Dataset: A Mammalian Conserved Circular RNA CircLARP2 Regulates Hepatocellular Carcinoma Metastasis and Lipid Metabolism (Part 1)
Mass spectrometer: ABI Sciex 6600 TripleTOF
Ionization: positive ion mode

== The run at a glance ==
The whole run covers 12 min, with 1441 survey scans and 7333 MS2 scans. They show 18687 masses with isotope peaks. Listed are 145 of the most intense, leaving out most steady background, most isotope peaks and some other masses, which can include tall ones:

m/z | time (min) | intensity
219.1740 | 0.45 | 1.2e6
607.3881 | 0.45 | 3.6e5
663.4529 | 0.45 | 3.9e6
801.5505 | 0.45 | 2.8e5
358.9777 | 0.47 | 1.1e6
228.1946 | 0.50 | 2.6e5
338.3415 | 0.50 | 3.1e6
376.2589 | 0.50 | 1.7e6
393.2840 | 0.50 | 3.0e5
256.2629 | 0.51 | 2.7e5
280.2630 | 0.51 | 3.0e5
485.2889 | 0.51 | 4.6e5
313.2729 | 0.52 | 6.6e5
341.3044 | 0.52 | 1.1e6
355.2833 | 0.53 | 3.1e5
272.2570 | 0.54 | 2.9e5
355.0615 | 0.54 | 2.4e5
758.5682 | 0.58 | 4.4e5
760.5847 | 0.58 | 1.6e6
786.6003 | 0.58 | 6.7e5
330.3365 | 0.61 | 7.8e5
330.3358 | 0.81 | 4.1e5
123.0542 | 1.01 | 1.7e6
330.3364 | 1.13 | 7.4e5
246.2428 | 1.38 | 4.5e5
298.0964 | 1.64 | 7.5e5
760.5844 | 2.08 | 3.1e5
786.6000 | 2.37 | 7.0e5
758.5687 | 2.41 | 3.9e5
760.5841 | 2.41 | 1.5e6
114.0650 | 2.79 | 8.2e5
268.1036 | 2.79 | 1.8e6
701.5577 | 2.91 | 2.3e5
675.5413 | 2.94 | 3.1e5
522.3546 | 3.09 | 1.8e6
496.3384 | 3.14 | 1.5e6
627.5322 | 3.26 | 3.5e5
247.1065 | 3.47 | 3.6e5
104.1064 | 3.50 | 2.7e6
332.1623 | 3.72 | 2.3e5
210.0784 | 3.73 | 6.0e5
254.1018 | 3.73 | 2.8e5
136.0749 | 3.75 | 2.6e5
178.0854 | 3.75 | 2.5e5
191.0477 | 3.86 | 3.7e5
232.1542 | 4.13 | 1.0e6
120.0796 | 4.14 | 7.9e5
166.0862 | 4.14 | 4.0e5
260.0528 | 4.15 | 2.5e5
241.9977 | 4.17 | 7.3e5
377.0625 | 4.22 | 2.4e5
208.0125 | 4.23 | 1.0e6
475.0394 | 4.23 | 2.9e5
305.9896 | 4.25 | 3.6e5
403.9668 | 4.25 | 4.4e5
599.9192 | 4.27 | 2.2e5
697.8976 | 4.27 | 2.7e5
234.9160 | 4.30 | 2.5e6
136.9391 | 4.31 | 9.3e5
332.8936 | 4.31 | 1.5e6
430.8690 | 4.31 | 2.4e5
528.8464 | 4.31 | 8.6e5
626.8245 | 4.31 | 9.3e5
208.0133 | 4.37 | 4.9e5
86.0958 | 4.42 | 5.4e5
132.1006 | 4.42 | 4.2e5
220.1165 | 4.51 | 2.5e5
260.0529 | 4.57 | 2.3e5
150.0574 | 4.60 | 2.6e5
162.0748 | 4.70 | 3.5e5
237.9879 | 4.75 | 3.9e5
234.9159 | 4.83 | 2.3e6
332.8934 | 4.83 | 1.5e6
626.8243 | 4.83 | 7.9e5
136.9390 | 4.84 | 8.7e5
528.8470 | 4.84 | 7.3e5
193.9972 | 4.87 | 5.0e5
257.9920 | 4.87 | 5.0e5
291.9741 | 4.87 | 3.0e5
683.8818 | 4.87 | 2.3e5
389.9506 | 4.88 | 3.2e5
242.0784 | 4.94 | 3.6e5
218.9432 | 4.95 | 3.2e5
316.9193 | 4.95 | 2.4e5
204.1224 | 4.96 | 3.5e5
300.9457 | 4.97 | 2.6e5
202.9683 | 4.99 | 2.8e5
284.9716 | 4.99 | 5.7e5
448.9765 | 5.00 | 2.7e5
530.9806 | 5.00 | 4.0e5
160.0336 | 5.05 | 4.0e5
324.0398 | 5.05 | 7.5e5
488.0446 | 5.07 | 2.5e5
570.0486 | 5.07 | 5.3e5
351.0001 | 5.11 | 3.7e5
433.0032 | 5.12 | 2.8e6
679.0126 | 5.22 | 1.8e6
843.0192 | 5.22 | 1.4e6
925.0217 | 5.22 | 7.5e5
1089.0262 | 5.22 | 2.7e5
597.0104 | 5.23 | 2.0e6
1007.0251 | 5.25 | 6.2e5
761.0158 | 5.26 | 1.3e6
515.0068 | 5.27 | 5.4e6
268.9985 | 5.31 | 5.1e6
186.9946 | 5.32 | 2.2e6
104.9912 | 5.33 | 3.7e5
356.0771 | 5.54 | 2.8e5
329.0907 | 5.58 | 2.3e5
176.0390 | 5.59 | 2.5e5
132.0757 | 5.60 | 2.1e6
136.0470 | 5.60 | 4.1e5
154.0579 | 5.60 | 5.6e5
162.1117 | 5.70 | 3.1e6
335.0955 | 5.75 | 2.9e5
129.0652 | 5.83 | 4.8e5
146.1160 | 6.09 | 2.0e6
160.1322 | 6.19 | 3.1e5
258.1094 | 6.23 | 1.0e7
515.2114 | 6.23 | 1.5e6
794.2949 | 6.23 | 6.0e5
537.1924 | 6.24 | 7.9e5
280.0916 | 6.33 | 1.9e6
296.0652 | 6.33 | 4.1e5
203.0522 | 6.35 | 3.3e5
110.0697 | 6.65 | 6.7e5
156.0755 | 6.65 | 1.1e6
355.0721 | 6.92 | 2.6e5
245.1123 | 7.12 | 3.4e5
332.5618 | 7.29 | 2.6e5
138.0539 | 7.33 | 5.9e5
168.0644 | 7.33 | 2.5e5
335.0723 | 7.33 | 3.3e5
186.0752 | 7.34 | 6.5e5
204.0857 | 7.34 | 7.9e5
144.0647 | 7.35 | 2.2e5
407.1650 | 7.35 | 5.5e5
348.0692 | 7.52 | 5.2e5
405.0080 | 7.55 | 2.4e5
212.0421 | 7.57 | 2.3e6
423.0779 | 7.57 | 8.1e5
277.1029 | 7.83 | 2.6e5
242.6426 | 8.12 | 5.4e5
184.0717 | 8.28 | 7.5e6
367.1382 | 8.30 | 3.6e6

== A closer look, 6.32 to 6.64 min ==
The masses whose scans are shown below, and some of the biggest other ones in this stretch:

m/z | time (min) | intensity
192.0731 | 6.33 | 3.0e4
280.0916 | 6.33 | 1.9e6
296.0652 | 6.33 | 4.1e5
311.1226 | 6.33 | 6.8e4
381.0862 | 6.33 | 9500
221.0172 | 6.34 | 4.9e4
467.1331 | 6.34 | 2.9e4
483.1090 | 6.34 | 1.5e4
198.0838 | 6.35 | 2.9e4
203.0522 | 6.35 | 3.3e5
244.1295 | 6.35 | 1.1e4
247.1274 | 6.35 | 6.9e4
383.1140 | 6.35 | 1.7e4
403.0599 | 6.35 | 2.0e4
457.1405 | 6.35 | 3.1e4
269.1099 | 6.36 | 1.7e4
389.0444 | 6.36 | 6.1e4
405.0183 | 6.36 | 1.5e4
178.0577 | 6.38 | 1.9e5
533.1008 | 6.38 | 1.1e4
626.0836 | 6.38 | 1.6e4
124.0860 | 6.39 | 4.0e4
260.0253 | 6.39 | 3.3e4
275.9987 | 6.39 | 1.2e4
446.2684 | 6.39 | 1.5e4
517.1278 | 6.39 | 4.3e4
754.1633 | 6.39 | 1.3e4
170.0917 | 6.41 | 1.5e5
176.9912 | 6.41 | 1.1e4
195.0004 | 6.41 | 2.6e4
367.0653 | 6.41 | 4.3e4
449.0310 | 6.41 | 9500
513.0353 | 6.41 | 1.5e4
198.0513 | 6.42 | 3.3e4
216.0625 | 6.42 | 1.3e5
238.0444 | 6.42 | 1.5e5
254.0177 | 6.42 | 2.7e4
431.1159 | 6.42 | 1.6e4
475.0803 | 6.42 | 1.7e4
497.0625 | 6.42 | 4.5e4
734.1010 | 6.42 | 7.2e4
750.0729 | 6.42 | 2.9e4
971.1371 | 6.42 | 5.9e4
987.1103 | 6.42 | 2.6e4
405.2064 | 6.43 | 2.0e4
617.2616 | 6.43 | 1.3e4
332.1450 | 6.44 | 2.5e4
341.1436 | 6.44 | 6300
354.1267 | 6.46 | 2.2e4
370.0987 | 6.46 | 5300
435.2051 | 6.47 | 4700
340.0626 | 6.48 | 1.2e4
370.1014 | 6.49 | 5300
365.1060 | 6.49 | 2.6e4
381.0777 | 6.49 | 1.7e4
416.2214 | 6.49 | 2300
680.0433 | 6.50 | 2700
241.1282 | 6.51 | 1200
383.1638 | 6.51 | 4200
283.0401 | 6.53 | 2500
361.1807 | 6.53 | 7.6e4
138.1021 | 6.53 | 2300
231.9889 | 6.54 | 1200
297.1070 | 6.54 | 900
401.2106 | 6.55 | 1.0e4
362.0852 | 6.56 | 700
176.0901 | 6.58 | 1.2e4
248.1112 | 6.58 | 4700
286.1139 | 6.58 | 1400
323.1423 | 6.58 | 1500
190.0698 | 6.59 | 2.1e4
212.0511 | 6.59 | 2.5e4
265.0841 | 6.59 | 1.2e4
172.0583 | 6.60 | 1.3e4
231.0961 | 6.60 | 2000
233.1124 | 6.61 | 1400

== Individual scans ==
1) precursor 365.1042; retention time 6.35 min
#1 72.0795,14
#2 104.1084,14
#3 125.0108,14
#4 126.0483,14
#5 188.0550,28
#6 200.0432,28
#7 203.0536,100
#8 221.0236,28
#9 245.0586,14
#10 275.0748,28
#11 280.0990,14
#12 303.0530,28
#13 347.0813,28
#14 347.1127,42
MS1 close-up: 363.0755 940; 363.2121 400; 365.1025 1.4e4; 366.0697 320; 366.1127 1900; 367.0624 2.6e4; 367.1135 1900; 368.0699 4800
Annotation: Ion C12H22NaO11+, likely [M+Na]+ of C12H22O11; structure open.

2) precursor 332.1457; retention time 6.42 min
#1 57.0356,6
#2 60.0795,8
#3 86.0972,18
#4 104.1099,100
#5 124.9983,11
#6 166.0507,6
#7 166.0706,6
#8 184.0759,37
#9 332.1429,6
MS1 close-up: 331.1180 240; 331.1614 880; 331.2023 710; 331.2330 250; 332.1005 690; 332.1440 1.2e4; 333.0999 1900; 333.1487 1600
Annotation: Small ions: 86.0972 C5H12N+, 60.0795 C3H10N+.

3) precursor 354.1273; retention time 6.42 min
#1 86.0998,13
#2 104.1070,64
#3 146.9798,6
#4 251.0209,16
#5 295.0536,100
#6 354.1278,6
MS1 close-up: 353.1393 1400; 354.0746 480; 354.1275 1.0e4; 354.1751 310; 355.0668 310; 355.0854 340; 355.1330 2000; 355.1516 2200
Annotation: Ion C11H26NNaO8P+, likely [M+Na]+ of C11H26NO8P; structure open. This ion alone may not settle the call.
Annotated peaks:
  m/z 354.1278 precursor
  m/z 295.0536 C8H17NaO8P+ loss of C3H9N
  m/z 104.1070 C5H14NO+

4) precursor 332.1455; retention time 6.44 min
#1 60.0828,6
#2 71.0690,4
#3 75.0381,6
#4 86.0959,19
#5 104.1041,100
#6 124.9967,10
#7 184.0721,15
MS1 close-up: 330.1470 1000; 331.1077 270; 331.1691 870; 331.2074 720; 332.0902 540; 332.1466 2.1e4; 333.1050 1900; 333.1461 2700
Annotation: Elutes with scan 3, and the two masses fit one molecule, C11H26NO8P, as [M+Na]+ there and [M+H]+ here. Going by this scan only: Small ions: 86.0959 C5H12N+.

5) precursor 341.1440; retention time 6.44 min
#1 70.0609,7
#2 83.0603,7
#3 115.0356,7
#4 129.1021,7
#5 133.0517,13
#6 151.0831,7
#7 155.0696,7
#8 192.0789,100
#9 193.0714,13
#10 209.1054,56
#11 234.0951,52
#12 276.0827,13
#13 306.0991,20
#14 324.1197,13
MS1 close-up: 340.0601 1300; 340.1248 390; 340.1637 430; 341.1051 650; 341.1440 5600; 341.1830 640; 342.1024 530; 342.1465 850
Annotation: Formula candidates: C14H21N4O6+ 0.48. Precursor loses NH3 to 324.1197. Small ions: 83.0603 C4H7N2+.

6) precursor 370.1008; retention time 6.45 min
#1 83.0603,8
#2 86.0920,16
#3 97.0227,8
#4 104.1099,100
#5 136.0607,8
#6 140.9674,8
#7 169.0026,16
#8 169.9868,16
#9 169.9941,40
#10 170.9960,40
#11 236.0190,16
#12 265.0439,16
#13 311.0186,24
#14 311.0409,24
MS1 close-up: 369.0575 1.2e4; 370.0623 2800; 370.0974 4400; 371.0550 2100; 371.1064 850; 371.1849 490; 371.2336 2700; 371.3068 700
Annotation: Comes out with scan 3, and the two masses fit one molecule, C11H26NO8P, as [M+Na]+ there and [M+K]+ here. So this ion is probably C11H26KNO8P+.

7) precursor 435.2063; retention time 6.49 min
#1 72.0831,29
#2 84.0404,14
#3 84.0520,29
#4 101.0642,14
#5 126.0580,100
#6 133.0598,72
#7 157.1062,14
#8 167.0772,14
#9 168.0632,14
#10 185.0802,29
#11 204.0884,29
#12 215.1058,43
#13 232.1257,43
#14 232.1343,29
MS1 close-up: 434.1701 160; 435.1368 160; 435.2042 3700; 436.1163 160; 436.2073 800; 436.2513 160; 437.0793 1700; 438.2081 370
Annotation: Tentative composition C17H31N4O9+.
Annotated peaks:
  m/z 232.1343 C14H18NO2+
  m/z 215.1058 C14H15O2+
  m/z 185.0802 C9H13O4+
  m/z 133.0598 C4H9N2O3+
Structure candidates for C17H30N4O9 [M+H]+, most likely first:
  CC(=O)NC1C(NC(=O)CC(NC(=O)C(N)C(C)C)C(=O)O)OC(CO)C(O)C1O (in silico) (0.08)
  CC(=O)NCNC(=O)C(NC(C)=O)C(C)OC1OC(CO)C(O)C(O)C1NC(C)=O (0.06)
  CC(=O)NC1C(NC(=O)CC(N)C(=O)NC(C(=O)O)C(C)C)OC(CO)C(O)C1O (in silico) (0.06)
  none of these (0.80)

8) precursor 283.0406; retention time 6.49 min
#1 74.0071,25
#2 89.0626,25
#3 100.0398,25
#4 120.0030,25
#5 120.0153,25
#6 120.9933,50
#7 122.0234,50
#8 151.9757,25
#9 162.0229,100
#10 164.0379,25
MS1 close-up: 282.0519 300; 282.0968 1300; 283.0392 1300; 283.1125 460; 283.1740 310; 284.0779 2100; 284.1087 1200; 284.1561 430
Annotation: [M+H]+ of C8H14N2O5S2; best candidate, uncertain: n-monoacetylcystine, CC(=O)NC(CSSCC(N)C(=O)O)C(=O)O.
Annotated peaks:
  m/z 164.0379 C5H10NO3S+
  m/z 162.0229 C5H8NO3S+
  m/z 122.0234 C6H4NO2+
  m/z 100.0398 C4H6NO2+
  m/z 74.0071 C2H4NS+
Structure candidates for C8H14N2O5S2 [M+H]+, most likely first:
  n-monoacetylcystine, CC(=O)NC(CSSCC(N)C(=O)O)C(=O)O (0.70)
  none of these (0.30)

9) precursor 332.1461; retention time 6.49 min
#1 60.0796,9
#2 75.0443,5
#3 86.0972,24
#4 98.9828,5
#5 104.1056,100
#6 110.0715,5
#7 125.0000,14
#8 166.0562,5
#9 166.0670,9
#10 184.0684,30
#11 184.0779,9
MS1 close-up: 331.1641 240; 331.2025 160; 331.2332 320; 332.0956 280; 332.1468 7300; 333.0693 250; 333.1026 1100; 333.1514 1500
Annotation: Comes out with scan 3, and together they fit one molecule, C11H26NO8P, as [M+Na]+ there and [M+H]+ here. The ion is then C11H27NO8P+.
Annotated peaks:
  m/z 125.0000 C2H6O4P+
  m/z 104.1056 C5H14NO+
  m/z 98.9828 H4O4P+
  m/z 86.0972 C5H12N+
  m/z 75.0443 C3H7O2+
  m/z 60.0796 C3H10N+
Structure candidates for C11H26NO8P [M+H]+, most likely first:
  C[N+](C)(C)CCOP(=O)([O-])OCC(O)COCC(O)CO (in silico) (0.17)
  none of these (0.83)

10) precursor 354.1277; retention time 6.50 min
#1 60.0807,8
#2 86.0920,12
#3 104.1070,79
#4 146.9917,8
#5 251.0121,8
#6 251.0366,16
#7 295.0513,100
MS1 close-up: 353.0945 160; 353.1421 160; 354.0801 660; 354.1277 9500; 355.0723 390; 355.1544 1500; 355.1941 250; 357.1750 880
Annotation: Tentative composition C11H26NNaO8P+. This ion alone may not settle the call. Some main peaks are unassigned, so the spectrum may be mixed.

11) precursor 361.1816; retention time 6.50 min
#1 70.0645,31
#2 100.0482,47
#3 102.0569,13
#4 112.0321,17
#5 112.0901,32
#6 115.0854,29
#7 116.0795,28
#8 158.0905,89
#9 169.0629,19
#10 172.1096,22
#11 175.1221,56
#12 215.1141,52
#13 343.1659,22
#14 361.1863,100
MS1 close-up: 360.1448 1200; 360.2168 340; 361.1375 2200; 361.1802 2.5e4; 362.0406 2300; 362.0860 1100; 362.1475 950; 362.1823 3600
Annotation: Small ions: 115.0854 C5H11N2O+, 70.0645 C4H8N+.

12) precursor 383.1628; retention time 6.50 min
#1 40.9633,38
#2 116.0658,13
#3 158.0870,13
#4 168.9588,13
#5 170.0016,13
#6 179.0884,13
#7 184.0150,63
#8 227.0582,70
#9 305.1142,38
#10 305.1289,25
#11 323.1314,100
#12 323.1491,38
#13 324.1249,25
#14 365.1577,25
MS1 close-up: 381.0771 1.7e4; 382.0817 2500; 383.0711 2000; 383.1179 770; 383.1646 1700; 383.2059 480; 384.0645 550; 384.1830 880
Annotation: The ion is C13H24N6NaO6+. This ion alone may not settle the call. The spectrum may be mixed.

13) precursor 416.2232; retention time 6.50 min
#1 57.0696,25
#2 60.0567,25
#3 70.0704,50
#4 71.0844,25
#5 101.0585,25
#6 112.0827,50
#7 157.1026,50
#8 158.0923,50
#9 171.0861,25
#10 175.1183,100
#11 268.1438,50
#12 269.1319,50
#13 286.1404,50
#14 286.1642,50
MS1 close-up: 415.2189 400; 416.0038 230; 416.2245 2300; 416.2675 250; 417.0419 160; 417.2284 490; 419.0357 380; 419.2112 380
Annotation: Small ions: 171.0861 C6H11N4O2+, 71.0844 C5H11+, 57.0696 C4H9+.

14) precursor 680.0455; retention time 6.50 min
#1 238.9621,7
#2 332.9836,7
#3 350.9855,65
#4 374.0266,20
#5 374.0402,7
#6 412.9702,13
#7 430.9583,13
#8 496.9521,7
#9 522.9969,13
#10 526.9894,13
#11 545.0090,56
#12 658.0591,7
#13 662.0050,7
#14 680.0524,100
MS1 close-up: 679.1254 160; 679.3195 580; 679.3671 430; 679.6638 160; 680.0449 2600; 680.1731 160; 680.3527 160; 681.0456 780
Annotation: Not annotated.

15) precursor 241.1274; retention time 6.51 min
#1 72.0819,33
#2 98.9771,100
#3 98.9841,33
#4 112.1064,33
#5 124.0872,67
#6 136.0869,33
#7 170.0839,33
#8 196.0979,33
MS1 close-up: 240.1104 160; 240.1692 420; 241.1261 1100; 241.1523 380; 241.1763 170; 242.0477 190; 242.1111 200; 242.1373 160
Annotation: Tentative composition C10H17N4O3+. A better scan would help confirm this. The spectrum may be mixed.

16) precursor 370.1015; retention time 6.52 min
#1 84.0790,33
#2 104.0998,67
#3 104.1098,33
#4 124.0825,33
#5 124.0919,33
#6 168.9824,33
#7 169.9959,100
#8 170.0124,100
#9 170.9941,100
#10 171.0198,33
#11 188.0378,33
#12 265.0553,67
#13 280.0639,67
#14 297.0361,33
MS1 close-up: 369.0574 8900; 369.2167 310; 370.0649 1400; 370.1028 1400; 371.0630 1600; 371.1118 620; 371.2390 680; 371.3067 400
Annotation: Ion C11H26KNO8P+, likely [M+K]+ of C11H26NO8P; structure open. This ion alone may not settle the call. The spectrum may be mixed.

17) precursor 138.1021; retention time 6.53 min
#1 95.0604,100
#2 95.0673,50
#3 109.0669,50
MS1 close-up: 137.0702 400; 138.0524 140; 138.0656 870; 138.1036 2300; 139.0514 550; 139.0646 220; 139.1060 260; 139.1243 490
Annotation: The ion is C7H12N3+.
Annotated peaks:
  m/z 95.0604 C5H7N2+ loss of C2H5N
Structure candidates for C7H11N3 [M+H]+, most likely first:
  5-methyl-3,4,6,7-tetrahydroimidazo[4,5-c]pyridine, CN1CCc2nc[nH]c2C1 (0.13)
  4-(aziridin-1-ylmethyl)-1-methylpyrazole, Cn1cc(CN2CC2)cn1 (0.04)
  none of these (0.83)

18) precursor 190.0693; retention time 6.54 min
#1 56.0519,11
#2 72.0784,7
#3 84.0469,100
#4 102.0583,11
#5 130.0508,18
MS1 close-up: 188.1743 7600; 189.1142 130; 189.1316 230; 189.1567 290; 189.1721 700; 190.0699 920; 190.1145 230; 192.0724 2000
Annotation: The ion is C7H12NO5+. A better scan would help confirm this. Some main peaks are unassigned, so the spectrum may be mixed.

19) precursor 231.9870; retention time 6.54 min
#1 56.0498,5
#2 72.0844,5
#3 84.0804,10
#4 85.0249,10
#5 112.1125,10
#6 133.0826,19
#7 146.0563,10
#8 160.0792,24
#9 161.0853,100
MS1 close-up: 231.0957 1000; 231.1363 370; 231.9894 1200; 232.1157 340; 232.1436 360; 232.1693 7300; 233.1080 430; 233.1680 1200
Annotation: No confident match or formula. The spectrum may be mixed.

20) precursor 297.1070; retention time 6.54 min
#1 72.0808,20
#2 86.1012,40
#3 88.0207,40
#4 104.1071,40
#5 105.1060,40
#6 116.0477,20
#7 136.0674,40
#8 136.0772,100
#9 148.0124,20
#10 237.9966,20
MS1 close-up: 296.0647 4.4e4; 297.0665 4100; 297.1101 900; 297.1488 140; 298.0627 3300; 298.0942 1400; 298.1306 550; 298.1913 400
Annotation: Small ions: 104.1071 C5H14NO+, 72.0808 C4H10N+.

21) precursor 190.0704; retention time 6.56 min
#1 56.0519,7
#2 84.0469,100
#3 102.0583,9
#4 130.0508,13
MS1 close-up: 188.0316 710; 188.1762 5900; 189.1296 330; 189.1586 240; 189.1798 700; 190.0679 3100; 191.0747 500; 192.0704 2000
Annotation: [M+H]+, C7H11NO5, CC(O)=NC(CCC(=O)O)C(=O)O, N-acetyl-dl-glutamic acid [level 2].
Annotated peaks:
  m/z 130.0508 C5H8NO3+ loss of C2H4O2

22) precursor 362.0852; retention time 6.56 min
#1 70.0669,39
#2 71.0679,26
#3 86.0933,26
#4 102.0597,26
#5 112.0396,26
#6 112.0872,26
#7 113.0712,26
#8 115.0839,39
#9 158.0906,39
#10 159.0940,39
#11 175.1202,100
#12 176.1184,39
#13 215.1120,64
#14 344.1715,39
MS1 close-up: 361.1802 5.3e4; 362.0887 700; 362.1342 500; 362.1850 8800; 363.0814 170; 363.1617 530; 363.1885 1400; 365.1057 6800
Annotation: Small ions: 113.0712 C5H9N2O+, 112.0396 C5H6NO2+. The spectrum may be mixed.

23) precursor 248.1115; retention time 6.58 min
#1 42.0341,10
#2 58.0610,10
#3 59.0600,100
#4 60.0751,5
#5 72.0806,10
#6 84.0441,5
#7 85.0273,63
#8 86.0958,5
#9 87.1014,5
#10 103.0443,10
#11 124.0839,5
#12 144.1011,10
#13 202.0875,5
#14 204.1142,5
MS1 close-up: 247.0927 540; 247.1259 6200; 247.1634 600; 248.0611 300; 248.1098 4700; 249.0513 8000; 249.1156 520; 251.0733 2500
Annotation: Level 3: CAR 3:1;O2 | C10H17NO6 | [M+H]+.
Annotated peaks:
  m/z 144.1011 C7H14NO2+
  m/z 86.0958 C5H12N+
  m/z 85.0273 C4H5O2+
  m/z 84.0441 C4H6NO+
  m/z 72.0806 C4H10N+
  m/z 42.0341 C2H4N+

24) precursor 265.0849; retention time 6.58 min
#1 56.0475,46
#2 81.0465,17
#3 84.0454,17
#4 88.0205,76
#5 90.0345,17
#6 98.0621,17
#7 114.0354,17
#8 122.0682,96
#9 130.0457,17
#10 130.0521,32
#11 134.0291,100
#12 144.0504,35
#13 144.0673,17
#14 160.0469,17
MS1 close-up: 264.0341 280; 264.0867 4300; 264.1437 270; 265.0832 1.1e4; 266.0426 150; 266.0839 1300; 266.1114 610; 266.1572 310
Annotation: Ion C9H17N2O5S+, likely [M+H]+ of C9H16N2O5S; structure open.
Annotated peaks:
  m/z 90.0345 C6H4N+
  m/z 88.0205 C3H6NS+
  m/z 84.0454 C4H6NO+
Structure candidates for C9H16N2O5S [M+H]+, most likely first:
  N-Acetylcystathionine, CC(=O)NC(CSCCC(N)C(=O)O)C(=O)O (0.28)
  none of these (0.72)

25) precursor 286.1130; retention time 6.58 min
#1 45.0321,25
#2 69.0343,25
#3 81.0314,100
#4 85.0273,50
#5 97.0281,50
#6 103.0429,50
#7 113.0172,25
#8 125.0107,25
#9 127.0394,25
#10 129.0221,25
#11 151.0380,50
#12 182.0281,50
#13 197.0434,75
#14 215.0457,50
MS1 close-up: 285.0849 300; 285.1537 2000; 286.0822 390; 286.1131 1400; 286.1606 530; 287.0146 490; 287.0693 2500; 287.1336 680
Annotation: Small ions: 69.0343 C4H5O+, 45.0321 C2H5O+.

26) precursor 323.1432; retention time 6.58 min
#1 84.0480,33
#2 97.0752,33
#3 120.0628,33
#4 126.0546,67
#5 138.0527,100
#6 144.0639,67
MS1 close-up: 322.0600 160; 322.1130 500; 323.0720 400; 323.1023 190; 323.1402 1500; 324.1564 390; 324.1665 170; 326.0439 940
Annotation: The ion is C12H23N2O8+.
Annotated peaks:
  m/z 144.0639 C6H10NO3+
  m/z 126.0546 C6H8NO2+
  m/z 97.0752 C5H9N2+

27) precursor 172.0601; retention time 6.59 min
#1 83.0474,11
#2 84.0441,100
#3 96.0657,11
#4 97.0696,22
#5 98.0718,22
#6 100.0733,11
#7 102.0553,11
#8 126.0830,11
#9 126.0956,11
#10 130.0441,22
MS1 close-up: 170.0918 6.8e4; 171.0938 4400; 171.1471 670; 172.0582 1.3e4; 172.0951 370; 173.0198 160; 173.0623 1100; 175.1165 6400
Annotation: The ion is C7H10NO4+.
Annotated peaks:
  m/z 102.0553 C4H8NO2+ loss of C3H2O2
  m/z 84.0441 C4H6NO+ loss of C3H4O3

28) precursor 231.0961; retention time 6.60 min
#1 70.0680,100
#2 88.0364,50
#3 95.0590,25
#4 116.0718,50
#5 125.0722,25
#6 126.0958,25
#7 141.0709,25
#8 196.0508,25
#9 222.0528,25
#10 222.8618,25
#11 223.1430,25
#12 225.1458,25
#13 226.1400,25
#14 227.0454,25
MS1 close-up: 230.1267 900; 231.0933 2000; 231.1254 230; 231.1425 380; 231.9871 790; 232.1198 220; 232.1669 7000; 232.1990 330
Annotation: Tentative composition C9H15N2O5+. A better scan would help confirm this. Some main peaks are unassigned, so the spectrum may be mixed.

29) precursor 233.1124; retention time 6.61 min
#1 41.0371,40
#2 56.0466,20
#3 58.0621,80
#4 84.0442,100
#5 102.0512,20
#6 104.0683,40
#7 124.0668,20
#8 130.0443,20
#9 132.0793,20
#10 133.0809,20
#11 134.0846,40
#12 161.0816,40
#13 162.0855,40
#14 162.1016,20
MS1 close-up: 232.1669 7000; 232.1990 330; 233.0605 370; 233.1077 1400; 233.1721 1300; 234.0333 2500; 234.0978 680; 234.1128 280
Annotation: Tentative composition C9H17N2O5+. A better scan would help confirm this.

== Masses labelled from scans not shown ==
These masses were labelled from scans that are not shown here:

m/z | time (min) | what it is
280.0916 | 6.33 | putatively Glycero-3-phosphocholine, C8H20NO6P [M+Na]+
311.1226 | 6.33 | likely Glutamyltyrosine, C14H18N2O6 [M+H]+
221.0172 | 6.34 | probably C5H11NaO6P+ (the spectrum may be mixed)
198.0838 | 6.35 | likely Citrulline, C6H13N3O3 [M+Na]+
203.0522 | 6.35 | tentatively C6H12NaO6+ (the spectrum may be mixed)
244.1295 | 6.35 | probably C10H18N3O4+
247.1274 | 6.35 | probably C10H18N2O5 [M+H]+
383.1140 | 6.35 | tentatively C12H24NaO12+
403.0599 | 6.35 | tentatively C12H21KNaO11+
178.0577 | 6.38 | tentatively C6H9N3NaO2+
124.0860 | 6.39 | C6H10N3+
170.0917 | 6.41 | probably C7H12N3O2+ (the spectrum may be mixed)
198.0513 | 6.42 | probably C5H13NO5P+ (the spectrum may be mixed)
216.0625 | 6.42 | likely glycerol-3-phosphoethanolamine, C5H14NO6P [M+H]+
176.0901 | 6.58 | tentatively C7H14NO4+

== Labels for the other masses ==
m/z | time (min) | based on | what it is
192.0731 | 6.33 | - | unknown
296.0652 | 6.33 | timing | probably [M+K]+ of the molecule that gives 280.0916 (putatively Glycero-3-phosphocholine)
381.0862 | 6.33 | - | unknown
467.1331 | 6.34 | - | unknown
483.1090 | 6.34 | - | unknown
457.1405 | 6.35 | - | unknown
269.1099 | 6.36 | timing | probably [M+Na]+ of the molecule that gives 247.1274 (C10H18N2O5)
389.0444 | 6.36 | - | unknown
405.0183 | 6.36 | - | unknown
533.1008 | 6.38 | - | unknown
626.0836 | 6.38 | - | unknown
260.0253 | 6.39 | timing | probably [M+2Na-H]+ of the molecule that gives 216.0625 (likely glycerol-3-phosphoethanolamine)
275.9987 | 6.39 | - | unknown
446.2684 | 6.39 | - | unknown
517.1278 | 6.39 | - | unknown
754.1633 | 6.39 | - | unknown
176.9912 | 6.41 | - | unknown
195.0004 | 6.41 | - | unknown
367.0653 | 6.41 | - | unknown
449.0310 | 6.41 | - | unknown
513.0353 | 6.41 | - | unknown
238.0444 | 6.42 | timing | probably [M+Na]+ of the molecule that gives 216.0625 (likely glycerol-3-phosphoethanolamine)
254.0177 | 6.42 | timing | probably [M+K]+ of the molecule that gives 216.0625 (likely glycerol-3-phosphoethanolamine)
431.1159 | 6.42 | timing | probably [2M+H]+ of the molecule that gives 216.0625 (likely glycerol-3-phosphoethanolamine)
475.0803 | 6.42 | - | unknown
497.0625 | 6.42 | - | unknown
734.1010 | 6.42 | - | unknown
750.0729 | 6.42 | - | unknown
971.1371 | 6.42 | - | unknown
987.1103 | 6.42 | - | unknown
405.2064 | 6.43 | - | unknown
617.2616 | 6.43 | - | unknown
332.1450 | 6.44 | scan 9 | probably C11H26NO8P [M+H]+
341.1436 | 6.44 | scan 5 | unknown
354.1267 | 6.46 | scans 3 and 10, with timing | probably [M+Na]+ of the molecule that gives 332.1450 (C11H26NO8P)
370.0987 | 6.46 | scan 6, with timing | probably [M+K]+ of the molecule that gives 332.1450 (C11H26NO8P)
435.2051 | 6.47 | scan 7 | tentatively C17H31N4O9+
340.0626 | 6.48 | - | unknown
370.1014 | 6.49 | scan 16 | probably C11H26NO8P [M+K]+ (the spectrum may be mixed)
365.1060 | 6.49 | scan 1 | probably C12H22O11 [M+Na]+
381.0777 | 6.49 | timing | probably [M+K]+ of the molecule that gives 365.1060 (C12H22O11)
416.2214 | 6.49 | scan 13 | unknown
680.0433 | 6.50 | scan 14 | unknown
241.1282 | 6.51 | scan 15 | tentatively C10H17N4O3+ (the spectrum may be mixed)
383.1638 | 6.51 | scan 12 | probably C13H24N6NaO6+ (the spectrum may be mixed)
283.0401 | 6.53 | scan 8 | tentatively n-monoacetylcystine, C8H14N2O5S2 [M+H]+
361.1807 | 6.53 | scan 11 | unknown
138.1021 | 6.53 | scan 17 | C7H12N3+
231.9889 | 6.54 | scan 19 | unknown
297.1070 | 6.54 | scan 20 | unknown
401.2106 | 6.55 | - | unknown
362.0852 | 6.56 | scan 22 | unknown
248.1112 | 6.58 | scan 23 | CAR 3:1;O2, C10H17NO6 [M+H]+
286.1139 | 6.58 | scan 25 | unknown
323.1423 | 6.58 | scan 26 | C12H23N2O8+
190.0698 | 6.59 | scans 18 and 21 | putatively N-acetyl-dl-glutamic acid, C7H11NO5 [M+H]+
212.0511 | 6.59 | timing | probably [M+Na]+ of the molecule that gives 190.0698 (putatively N-acetyl-dl-glutamic acid)
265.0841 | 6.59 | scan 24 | probably C9H16N2O5S [M+H]+
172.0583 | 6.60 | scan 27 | C7H10NO4+
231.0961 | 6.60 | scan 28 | tentatively C9H15N2O5+ (the spectrum may be mixed)
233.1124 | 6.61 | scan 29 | tentatively C9H17N2O5+

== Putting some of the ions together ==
- At 6.33 min, 2 masses probably come from one molecule, putatively Glycero-3-phosphocholine (C8H20NO6P): 280.0916 [M+Na]+ and 296.0652 [M+K]+.
- At 6.35 min, 2 masses probably come from one molecule, C10H18N2O5: 247.1274 [M+H]+ and 269.1099 [M+Na]+.
- At 6.42 min, 5 masses probably come from one molecule, likely glycerol-3-phosphoethanolamine (C5H14NO6P): 216.0625 [M+H]+, 238.0444 [M+Na]+, 254.0177 [M+K]+, 260.0253 [M+2Na-H]+ and 431.1159 [2M+H]+.
- At 6.44 min, 3 masses probably come from one molecule, C11H26NO8P: 332.1450 [M+H]+, 354.1267 [M+Na]+ and 370.0987 [M+K]+.
- At 6.49 min, 2 masses probably come from one molecule, C12H22O11: 365.1060 [M+Na]+ and 381.0777 [M+K]+.
- At 6.59 min, 2 masses probably come from one molecule, putatively N-acetyl-dl-glutamic acid (C7H11NO5): 190.0698 [M+H]+ and 212.0511 [M+Na]+.